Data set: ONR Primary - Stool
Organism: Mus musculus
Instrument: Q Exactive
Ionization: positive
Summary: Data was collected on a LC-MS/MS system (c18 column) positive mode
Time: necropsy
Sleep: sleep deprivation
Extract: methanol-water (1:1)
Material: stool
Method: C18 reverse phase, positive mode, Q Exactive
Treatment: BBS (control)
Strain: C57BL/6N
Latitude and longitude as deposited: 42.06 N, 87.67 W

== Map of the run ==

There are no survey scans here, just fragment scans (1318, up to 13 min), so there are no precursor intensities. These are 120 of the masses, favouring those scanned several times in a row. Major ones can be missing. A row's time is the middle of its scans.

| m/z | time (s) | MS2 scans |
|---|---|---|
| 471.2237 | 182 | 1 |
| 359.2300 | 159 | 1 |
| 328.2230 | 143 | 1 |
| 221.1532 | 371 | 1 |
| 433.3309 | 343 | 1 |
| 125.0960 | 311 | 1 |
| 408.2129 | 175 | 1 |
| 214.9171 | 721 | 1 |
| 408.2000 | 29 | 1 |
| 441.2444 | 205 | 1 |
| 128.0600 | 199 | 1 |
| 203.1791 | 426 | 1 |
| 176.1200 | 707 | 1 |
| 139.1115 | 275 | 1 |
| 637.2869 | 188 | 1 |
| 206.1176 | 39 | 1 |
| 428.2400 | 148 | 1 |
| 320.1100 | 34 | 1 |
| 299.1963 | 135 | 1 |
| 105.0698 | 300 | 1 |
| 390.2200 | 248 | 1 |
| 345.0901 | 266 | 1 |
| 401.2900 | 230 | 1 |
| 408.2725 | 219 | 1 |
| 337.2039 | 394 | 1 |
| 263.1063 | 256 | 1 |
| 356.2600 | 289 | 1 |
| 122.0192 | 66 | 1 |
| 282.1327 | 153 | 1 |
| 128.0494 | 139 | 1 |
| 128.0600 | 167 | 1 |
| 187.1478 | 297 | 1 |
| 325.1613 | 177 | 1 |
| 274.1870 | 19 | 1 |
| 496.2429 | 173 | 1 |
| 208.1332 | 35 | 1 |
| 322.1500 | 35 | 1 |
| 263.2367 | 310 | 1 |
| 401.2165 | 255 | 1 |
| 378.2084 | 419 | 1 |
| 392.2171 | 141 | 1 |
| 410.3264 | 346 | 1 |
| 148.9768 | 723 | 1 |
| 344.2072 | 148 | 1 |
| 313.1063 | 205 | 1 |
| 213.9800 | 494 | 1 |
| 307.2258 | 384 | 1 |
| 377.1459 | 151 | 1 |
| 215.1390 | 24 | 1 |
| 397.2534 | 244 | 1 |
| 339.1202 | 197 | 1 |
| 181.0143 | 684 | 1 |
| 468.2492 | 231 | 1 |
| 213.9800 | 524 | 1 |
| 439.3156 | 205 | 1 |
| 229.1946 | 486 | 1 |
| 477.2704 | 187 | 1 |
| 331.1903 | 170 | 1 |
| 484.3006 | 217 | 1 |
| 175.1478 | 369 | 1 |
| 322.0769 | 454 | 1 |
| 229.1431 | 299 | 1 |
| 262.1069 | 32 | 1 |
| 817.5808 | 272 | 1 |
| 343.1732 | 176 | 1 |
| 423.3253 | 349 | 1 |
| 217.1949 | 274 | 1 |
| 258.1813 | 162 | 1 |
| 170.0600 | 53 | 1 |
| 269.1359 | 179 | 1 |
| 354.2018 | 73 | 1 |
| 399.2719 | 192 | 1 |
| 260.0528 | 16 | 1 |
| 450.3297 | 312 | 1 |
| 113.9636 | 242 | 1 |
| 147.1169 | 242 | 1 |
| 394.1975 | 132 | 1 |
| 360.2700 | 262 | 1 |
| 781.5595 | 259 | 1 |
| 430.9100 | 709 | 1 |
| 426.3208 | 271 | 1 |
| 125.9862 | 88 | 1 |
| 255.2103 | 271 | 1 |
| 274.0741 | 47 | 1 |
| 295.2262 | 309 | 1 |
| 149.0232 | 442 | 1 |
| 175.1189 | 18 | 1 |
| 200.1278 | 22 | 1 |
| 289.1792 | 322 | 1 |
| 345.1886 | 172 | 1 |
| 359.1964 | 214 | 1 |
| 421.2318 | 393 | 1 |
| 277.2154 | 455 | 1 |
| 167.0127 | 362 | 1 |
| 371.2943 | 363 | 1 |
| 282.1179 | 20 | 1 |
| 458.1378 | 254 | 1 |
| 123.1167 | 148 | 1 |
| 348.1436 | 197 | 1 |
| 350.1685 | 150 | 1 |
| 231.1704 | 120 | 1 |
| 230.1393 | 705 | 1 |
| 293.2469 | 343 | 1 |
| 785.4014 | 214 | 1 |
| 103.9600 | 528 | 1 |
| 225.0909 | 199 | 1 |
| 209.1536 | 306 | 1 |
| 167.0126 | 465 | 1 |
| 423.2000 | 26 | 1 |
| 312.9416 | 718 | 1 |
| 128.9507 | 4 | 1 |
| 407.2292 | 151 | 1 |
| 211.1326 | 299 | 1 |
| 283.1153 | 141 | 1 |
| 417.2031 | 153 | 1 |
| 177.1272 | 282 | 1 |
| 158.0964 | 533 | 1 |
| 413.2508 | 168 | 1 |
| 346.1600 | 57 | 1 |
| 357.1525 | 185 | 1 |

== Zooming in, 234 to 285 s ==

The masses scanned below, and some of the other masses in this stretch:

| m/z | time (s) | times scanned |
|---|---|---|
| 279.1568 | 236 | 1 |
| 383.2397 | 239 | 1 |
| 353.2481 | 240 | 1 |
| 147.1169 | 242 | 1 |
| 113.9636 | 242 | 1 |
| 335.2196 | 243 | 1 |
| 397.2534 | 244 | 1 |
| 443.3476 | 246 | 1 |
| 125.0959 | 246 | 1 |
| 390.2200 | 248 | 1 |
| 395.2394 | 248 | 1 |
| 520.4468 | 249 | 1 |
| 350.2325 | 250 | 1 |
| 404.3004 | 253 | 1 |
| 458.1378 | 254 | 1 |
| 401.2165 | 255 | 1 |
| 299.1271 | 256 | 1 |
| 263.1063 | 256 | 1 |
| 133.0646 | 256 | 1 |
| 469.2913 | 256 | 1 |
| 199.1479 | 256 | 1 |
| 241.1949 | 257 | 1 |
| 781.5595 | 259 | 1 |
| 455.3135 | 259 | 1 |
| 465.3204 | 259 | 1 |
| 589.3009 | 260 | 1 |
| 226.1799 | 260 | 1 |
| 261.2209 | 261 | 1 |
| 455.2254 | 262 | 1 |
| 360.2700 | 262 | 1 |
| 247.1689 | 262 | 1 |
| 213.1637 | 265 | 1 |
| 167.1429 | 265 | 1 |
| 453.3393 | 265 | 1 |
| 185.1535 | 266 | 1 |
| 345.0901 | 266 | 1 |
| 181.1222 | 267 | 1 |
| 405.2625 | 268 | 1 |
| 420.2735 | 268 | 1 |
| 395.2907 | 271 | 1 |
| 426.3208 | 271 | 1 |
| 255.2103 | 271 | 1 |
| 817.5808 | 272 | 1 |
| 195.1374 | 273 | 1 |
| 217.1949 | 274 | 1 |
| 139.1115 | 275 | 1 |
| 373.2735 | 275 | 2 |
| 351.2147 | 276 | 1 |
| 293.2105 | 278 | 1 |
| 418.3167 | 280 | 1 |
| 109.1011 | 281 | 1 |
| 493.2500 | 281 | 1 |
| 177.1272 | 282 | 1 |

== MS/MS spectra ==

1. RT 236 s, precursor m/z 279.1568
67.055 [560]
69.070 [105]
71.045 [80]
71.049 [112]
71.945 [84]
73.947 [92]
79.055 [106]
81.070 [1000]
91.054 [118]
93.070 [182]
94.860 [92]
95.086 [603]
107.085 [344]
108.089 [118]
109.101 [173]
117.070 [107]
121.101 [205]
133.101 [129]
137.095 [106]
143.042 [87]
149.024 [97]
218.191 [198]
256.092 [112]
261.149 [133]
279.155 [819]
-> Ion formula probably C14H24NaO4+. Another ion of the same compound would help confirm this.
Annotated peaks: 279.155: C14H24NaO4+ (precursor); 137.095: C9H13O+ (C5H11NaO3 lost); 133.101: C10H13+; 121.101: C9H13+ (C5H11NaO4 lost); 117.070: C9H9+; 109.101: C8H13+ (C6H11NaO4 lost); 107.085: C8H11+ (C6H13NaO4 lost); 95.086: C7H11+ (C7H13NaO4 lost); 93.070: C7H9+ (C7H15NaO4 lost); 91.054: C7H7+; 81.070: C6H9+ (C8H15NaO4 lost); 79.055: C6H7+; 71.049: C4H7O+; 69.070: C5H9+; 67.055: C5H7+

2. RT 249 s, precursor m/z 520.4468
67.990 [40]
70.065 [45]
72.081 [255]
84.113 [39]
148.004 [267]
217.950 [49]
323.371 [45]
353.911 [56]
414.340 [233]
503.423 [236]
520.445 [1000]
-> Composition C31H58N3O3+; not identified further. This scan alone may not settle the call.

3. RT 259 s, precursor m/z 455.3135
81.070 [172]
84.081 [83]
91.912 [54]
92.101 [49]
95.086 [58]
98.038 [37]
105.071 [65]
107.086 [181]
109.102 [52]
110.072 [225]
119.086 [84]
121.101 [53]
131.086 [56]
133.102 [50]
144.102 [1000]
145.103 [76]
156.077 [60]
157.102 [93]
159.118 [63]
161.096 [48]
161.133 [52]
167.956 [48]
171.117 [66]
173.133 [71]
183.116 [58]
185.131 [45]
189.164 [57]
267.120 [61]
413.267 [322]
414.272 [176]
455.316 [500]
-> Composition C29H43O4+; not identified further. This scan alone may not settle the call.

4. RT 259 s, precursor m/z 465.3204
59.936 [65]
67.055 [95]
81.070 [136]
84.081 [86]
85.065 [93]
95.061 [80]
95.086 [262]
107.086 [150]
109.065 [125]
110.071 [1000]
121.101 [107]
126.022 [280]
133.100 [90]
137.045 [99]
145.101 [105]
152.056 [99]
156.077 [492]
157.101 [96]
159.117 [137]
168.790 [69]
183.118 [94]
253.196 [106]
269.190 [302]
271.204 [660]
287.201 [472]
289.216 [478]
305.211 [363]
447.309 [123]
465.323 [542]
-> Ion formula probably C27H45O6+. This scan alone may not settle the call.
Annotated peaks: 465.323: C27H45O6+ (precursor); 447.309: C27H43O5+ (H2O lost); 305.211: C19H29O3+ (C8H16O3 lost); 289.216: C19H29O2+ (C8H16O4 lost); 287.201: C19H27O2+ (C8H18O4 lost); 271.204: C19H27O+ (C8H18O5 lost); 253.196: C19H25+; 183.118: C14H15+; 159.117: C12H15+; 157.101: C12H13+; 145.101: C11H13+; 137.045: C4H9O5+; 133.100: C10H13+; 121.101: C9H13+; 109.065: C7H9O+; 107.086: C8H11+; 95.086: C7H11+; 85.065: C5H9O+; 81.070: C6H9+; 67.055: C5H7+

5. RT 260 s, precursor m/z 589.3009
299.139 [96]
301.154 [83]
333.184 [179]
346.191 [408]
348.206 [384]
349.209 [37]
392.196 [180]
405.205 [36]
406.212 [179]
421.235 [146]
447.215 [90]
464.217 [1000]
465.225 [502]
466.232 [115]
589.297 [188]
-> C33H41N4O6+; most likely C33H40N4O6 as [M+H]+. No structure assigned. Likely class: Tetrapyrroles and derivatives.
Annotated peaks: 589.297: C33H41N4O6+ (precursor); 466.232: C26H32N3O5+ (C7H9NO lost); 464.217: C26H30N3O5+ (C7H11NO lost); 447.215: C28H31O5+ (C5H10N4O lost); 421.235: C22H33N2O6+ (C11H8N2 lost); 406.212: C24H28N3O3+ (C9H13NO3 lost); 392.196: C23H26N3O3+ (C10H15NO3 lost); 348.206: C22H26N3O+; 346.191: C22H24N3O+; 333.184: C23H25O2+; 301.154: C17H21N2O3+; 299.139: C17H19N2O3+
Chance of each structure for C33H40N4O6 [M+H]+: 0.10 CC=C1C(=CC2=NC(=Cc3[nH]c(CC4NC(=O)C(CC)=C4C)c(C)c3CCC(=O)O)C(CCC(=O)O)=C2C)NC(=O)C1C (in silico); 0.90 other

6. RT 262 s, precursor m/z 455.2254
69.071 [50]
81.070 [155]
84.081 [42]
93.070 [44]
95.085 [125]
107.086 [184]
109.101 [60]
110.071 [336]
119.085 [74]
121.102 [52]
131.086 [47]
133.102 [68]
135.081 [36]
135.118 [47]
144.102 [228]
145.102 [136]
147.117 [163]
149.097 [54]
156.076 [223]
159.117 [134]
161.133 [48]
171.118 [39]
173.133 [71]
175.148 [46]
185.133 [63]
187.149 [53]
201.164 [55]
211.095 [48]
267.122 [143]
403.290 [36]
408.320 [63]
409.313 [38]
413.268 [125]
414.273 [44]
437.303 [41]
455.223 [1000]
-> By mass alone: 173.133 C13H17+, 149.097 C10H13O+, 147.117 C11H15+, 144.102 C7H14NO2+, 133.102 C10H13+, 131.086 C10H11+, 121.102 C9H13+, 119.085 C9H11+, 110.071 C5H8N3+, 109.101 C8H13+, 107.086 C8H11+, 95.085 C7H11+, 93.070 C7H9+, 84.081 C5H10N+, 81.070 C6H9+, 69.071 C5H9+.

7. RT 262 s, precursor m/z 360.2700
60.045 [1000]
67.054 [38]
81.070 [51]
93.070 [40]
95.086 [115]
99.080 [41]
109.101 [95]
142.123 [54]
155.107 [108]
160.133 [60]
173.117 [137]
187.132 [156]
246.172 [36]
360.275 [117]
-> By mass alone: 160.133 C8H18NO2+, 155.107 C9H15O2+, 142.123 C8H16NO+, 109.101 C8H13+, 95.086 C7H11+, 81.070 C6H9+, 60.045 C2H6NO+.

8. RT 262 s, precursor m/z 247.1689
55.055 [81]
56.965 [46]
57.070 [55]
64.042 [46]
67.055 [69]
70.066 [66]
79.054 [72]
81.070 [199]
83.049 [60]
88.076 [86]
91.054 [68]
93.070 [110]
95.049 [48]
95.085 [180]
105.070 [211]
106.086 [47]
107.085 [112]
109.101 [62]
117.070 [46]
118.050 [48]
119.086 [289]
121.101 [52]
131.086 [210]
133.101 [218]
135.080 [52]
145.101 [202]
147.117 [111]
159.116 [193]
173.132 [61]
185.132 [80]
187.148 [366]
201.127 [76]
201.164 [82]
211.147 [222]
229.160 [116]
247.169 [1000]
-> Mass differences fit H2O to 229.160, 2 H2O to 211.147, CH2O2 to 201.164, C2H4O2 to 187.148. By mass alone: 173.132 C13H17+, 159.116 C12H15+, 147.117 C11H15+, 145.101 C11H13+, 135.080 C9H11O+, 133.101 C10H13+, 131.086 C10H11+, 121.101 C9H13+, 119.086 C9H11+, 117.070 C9H9+, 109.101 C8H13+, 107.085 C8H11+, 105.070 C8H9+, 95.085 C7H11+, 95.049 C6H7O+, 93.070 C7H9+, 91.054 C7H7+, 83.049 C5H7O+, 81.070 C6H9+, 79.054 C6H7+, 70.066 C4H8N+, 67.055 C5H7+, 57.070 C4H9+, 55.055 C4H7+.

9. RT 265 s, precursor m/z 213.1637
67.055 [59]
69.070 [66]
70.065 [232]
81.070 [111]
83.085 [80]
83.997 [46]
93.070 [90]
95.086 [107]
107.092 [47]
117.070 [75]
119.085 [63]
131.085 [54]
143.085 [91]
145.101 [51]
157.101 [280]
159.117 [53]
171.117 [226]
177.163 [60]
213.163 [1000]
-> Mass differences fit C3H6 to 171.117, C4H8 to 157.101, C5H8 to 145.101. By mass alone: 171.117 C13H15+, 159.117 C12H15+, 157.101 C12H13+, 145.101 C11H13+, 143.085 C11H11+, 131.085 C10H11+, 119.085 C9H11+, 117.070 C9H9+, 95.086 C7H11+, 93.070 C7H9+, 83.085 C6H11+, 81.070 C6H9+, 69.070 C5H9+, 67.055 C5H7+.

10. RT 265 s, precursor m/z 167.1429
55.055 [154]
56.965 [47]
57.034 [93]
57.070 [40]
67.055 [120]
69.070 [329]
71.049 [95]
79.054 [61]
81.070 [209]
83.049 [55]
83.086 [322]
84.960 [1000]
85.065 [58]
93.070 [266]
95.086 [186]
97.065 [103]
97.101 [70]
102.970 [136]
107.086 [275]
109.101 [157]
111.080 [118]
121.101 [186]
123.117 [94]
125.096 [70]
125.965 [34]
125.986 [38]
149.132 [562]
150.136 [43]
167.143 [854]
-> Composition C11H19O+; not identified further.
Annotated peaks: 167.143: C11H19O+ (precursor); 149.132: C11H17+ (H2O lost); 125.096: C8H13O+ (C3H6 lost); 123.117: C9H15+ (C2H4O lost); 121.101: C9H13+ (C2H6O lost); 111.080: C7H11O+ (C4H8 lost); 109.101: C8H13+ (C3H6O lost); 107.086: C8H11+ (C3H8O lost); 97.101: C7H13+ (C4H6O lost); 97.065: C6H9O+ (C5H10 lost); 95.086: C7H11+ (C4H8O lost); 93.070: C7H9+ (C4H10O lost); 85.065: C5H9O+ (C6H10 lost); 83.086: C6H11+ (C5H8O lost); 83.049: C5H7O+ (C6H12 lost); 81.070: C6H9+ (C5H10O lost); 79.054: C6H7+ (C5H12O lost); 71.049: C4H7O+ (C7H12 lost); 69.070: C5H9+ (C6H10O lost); 67.055: C5H7+ (C6H12O lost); 57.034: C3H5O+ (C8H14 lost); 55.055: C4H7+ (C7H12O lost)

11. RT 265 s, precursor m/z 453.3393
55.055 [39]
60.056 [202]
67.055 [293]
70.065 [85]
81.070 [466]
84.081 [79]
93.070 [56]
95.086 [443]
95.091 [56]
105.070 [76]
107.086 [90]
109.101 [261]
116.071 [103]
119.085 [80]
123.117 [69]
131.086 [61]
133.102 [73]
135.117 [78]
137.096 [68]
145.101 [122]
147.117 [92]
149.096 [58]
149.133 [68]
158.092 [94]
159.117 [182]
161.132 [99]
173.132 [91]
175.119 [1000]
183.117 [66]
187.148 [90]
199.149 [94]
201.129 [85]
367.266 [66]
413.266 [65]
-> By mass alone: 173.132 C13H17+, 161.132 C12H17+, 159.117 C12H15+, 158.092 C6H12N3O2+, 149.133 C11H17+, 149.096 C10H13O+, 147.117 C11H15+, 145.101 C11H13+, 135.117 C10H15+, 133.102 C10H13+, 131.086 C10H11+, 123.117 C9H15+, 119.085 C9H11+, 116.071 C5H10NO2+, 109.101 C8H13+, 107.086 C8H11+, 105.070 C8H9+, 95.086 C7H11+, 93.070 C7H9+, 84.081 C5H10N+, 81.070 C6H9+, 70.065 C4H8N+, 67.055 C5H7+.

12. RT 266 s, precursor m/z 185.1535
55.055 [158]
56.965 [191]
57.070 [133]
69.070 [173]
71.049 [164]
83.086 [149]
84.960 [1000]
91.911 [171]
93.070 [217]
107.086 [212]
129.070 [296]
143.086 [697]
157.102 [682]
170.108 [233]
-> C11H21O2+; most likely C11H20O2 as [M+H]+. No structure assigned.

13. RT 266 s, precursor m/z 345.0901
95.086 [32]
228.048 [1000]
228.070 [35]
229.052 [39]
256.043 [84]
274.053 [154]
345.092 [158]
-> C17H17N2O4S+; most likely C17H16N2O4S as [M+H]+. No structure assigned. This scan alone may not settle the call.
Annotated peaks: 345.092: C17H17N2O4S+ (precursor); 274.053: C14H12NO3S+ (C3H5NO lost); 256.043: C14H10NO2S+ (C3H7NO2 lost); 228.048: C13H10NOS+ (C4H7NO3 lost)

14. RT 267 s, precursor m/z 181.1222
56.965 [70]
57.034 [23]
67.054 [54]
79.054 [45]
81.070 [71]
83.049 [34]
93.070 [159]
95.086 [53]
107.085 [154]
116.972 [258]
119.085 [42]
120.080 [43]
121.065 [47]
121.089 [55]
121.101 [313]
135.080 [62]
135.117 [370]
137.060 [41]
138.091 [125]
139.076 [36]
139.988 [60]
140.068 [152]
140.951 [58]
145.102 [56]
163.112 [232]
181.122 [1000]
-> Mass differences fit H2O to 163.112, CH2O2 to 135.117, C2H6O to 135.080, C2H4O2 to 121.101. By mass alone: 163.112 C11H15O+, 139.076 C8H11O2+, 138.091 C8H12NO+, 135.117 C10H15+, 135.080 C9H11O+, 121.101 C9H13+, 121.065 C8H9O+, 120.080 C8H10N+, 119.085 C9H11+, 107.085 C8H11+, 95.086 C7H11+, 93.070 C7H9+, 83.049 C5H7O+, 81.070 C6H9+, 79.054 C6H7+, 67.054 C5H7+, 57.034 C3H5O+.

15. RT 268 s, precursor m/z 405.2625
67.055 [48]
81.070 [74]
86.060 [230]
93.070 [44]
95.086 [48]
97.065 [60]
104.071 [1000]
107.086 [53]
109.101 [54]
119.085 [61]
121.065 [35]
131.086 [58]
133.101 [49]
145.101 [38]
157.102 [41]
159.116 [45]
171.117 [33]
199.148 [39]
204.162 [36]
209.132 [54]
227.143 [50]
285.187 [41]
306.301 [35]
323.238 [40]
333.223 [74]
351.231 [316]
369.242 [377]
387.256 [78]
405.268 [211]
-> Composition C24H37O5+; not identified further. This scan alone may not settle the call. Some main peaks are unassigned, so the spectrum may be mixed.

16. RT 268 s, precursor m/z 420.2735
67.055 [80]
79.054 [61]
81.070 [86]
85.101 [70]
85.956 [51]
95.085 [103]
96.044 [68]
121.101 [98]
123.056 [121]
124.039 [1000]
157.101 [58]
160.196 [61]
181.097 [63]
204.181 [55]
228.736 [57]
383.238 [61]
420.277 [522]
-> By mass alone: 157.101 C12H13+, 124.039 C6H6NO2+, 123.056 C6H7N2O+, 121.101 C9H13+, 96.044 C5H6NO+, 95.085 C7H11+, 85.101 C6H13+, 81.070 C6H9+, 79.054 C6H7+, 67.055 C5H7+.

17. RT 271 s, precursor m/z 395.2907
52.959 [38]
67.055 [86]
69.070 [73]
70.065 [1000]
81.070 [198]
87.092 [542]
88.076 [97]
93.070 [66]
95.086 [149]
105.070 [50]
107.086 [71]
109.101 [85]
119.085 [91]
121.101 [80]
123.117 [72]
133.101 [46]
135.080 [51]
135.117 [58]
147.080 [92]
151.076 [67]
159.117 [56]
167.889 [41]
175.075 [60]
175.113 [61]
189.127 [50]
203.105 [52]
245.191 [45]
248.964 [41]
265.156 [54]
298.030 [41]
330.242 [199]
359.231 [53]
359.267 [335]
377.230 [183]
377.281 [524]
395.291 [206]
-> C22H39N2O4+; most likely C22H38N2O4 as [M+H]+. No structure assigned.
Annotated peaks: 395.291: C22H39N2O4+ (precursor); 377.281: C22H37N2O3+ (H2O lost); 330.242: C21H32NO2+; 189.127: C13H17O+; 175.113: C12H15O+; 175.075: C11H11O2+; 159.117: C12H15+; 151.076: C9H11O2+; 147.080: C10H11O+; 135.117: C10H15+; 135.080: C9H11O+; 133.101: C10H13+; 123.117: C9H15+; 121.101: C9H13+; 119.085: C9H11+; 109.101: C8H13+; 107.086: C8H11+; 105.070: C8H9+; 95.086: C7H11+; 93.070: C7H9+; 88.076: C4H10NO+; 87.092: C4H11N2+; 81.070: C6H9+; 70.065: C4H8N+; 69.070: C5H9+; 67.055: C5H7+

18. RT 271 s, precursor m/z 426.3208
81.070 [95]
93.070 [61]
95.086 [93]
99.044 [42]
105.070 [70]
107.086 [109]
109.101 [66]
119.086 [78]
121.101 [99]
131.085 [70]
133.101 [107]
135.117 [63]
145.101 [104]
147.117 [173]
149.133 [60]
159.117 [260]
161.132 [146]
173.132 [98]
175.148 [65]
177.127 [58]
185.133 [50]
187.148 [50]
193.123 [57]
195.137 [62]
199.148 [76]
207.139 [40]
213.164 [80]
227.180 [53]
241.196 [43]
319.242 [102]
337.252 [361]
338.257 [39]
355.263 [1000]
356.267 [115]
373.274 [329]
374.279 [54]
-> Likely Muricholic acid, CC(CCC(=O)O)C1CCC2C3C(O)C(O)C4CC(O)CCC4(C)C3CCC12C (C24H40O5, [M+NH4]+). Likely class: Steroids and steroid derivatives.
Annotated peaks: 373.274: C24H37O3+ (2 H2O + NH3 lost); 355.263: C24H35O2+; 337.252: C24H33O+; 227.180: C17H23+; 213.164: C16H21+; 199.148: C15H19+; 195.137: C12H19O2+; 193.123: C12H17O2+; 187.148: C14H19+; 185.133: C14H17+; 177.127: C12H17O+; 175.148: C13H19+; 173.132: C13H17+; 161.132: C12H17+; 159.117: C12H15+; 149.133: C11H17+; 147.117: C11H15+; 145.101: C11H13+; 135.117: C10H15+; 133.101: C10H13+; 131.085: C10H11+; 121.101: C9H13+; 119.086: C9H11+; 109.101: C8H13+; 107.086: C8H11+; 105.070: C8H9+; 99.044: C5H7O2+; 95.086: C7H11+; 93.070: C7H9+; 81.070: C6H9+
Chance of each structure for C24H40O5 [M+NH4]+: 0.73 Muricholic acid, CC(CCC(=O)O)C1CCC2C3C(O)C(O)C4CC(O)CCC4(C)C3CCC12C; 0.05 CC(CCC(=O)O)C1CCC2C3C(O)CC4CC(O)CCC4(C)C3C(O)CC12C; 0.22 other

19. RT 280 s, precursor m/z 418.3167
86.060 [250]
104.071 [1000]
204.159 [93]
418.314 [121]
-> Ion formula probably C22H44NO6+.
Annotated peaks: 418.314: C22H44NO6+ (precursor); 204.159: C10H22NO3+; 104.071: C4H10NO2+; 86.060: C4H8NO+

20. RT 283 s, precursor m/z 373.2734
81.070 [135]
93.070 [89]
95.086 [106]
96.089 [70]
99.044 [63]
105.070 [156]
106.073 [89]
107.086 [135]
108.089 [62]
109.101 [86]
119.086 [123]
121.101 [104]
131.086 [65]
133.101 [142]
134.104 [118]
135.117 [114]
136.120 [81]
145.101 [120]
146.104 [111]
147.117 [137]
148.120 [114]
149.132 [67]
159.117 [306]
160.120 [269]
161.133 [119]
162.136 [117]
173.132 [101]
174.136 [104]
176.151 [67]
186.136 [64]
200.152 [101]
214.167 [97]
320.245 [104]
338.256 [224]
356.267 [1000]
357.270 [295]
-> Elutes with scan 18, and together they fit one molecule, C24H40O5, as [M+NH4]+ there and [M+H-2H2O]+ here. That would make the ion C24H37O3+.

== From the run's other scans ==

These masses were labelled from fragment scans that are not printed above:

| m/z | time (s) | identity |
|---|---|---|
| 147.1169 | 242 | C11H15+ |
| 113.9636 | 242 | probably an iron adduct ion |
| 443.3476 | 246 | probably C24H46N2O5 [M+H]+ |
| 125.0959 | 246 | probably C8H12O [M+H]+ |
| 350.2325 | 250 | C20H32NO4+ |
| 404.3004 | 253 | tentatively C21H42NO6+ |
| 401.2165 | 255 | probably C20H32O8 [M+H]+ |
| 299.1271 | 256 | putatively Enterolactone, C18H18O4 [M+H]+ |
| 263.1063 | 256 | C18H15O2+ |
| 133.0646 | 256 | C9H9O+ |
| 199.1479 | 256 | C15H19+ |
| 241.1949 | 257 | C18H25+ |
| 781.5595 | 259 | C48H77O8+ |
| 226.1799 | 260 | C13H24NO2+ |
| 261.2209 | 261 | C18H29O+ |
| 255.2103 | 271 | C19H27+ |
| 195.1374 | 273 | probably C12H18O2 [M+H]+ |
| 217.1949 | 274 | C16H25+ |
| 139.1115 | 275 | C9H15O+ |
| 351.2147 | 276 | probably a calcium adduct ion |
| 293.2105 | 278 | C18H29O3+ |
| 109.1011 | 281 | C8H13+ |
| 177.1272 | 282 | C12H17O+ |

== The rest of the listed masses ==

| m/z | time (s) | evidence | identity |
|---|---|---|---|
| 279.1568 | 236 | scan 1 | tentatively C14H24NaO4+ |
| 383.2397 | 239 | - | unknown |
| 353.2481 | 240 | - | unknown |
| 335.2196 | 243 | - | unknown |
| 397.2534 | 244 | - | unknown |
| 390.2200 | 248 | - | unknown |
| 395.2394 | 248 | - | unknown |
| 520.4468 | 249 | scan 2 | probably C31H58N3O3+ |
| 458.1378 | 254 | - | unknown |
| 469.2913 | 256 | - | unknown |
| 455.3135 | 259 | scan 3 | probably C29H43O4+ |
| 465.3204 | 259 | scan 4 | tentatively C27H45O6+ |
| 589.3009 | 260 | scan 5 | probably C33H40N4O6 [M+H]+ |
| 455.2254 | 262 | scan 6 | unknown |
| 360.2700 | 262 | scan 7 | unknown |
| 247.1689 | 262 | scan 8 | unknown |
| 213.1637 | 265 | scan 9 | unknown |
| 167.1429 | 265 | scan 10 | C11H19O+ |
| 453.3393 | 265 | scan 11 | unknown |
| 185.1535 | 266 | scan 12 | probably C11H20O2 [M+H]+ |
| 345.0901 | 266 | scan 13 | probably C17H16N2O4S [M+H]+ |
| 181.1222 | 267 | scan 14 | unknown |
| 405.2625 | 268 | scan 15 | probably C24H37O5+ (the spectrum may be mixed) |
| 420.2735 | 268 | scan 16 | unknown |
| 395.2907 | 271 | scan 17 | probably C22H38N2O4 [M+H]+ |
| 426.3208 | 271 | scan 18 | likely Muricholic acid, C24H40O5 [M+NH4]+ |
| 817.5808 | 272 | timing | probably [2M+H]+ of the molecule that gives 426.3208 (likely Muricholic acid) |
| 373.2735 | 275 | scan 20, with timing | probably [M+H-2H2O]+ of the molecule that gives 426.3208 (likely Muricholic acid) |
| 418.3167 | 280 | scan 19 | tentatively C22H44NO6+ |
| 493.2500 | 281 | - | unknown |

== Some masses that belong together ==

- At 271 s, 3 masses probably come from one molecule, likely Muricholic acid (C24H40O5): 426.3208 [M+NH4]+, 373.2735 [M+H-2H2O]+ and 817.5808 [2M+H]+.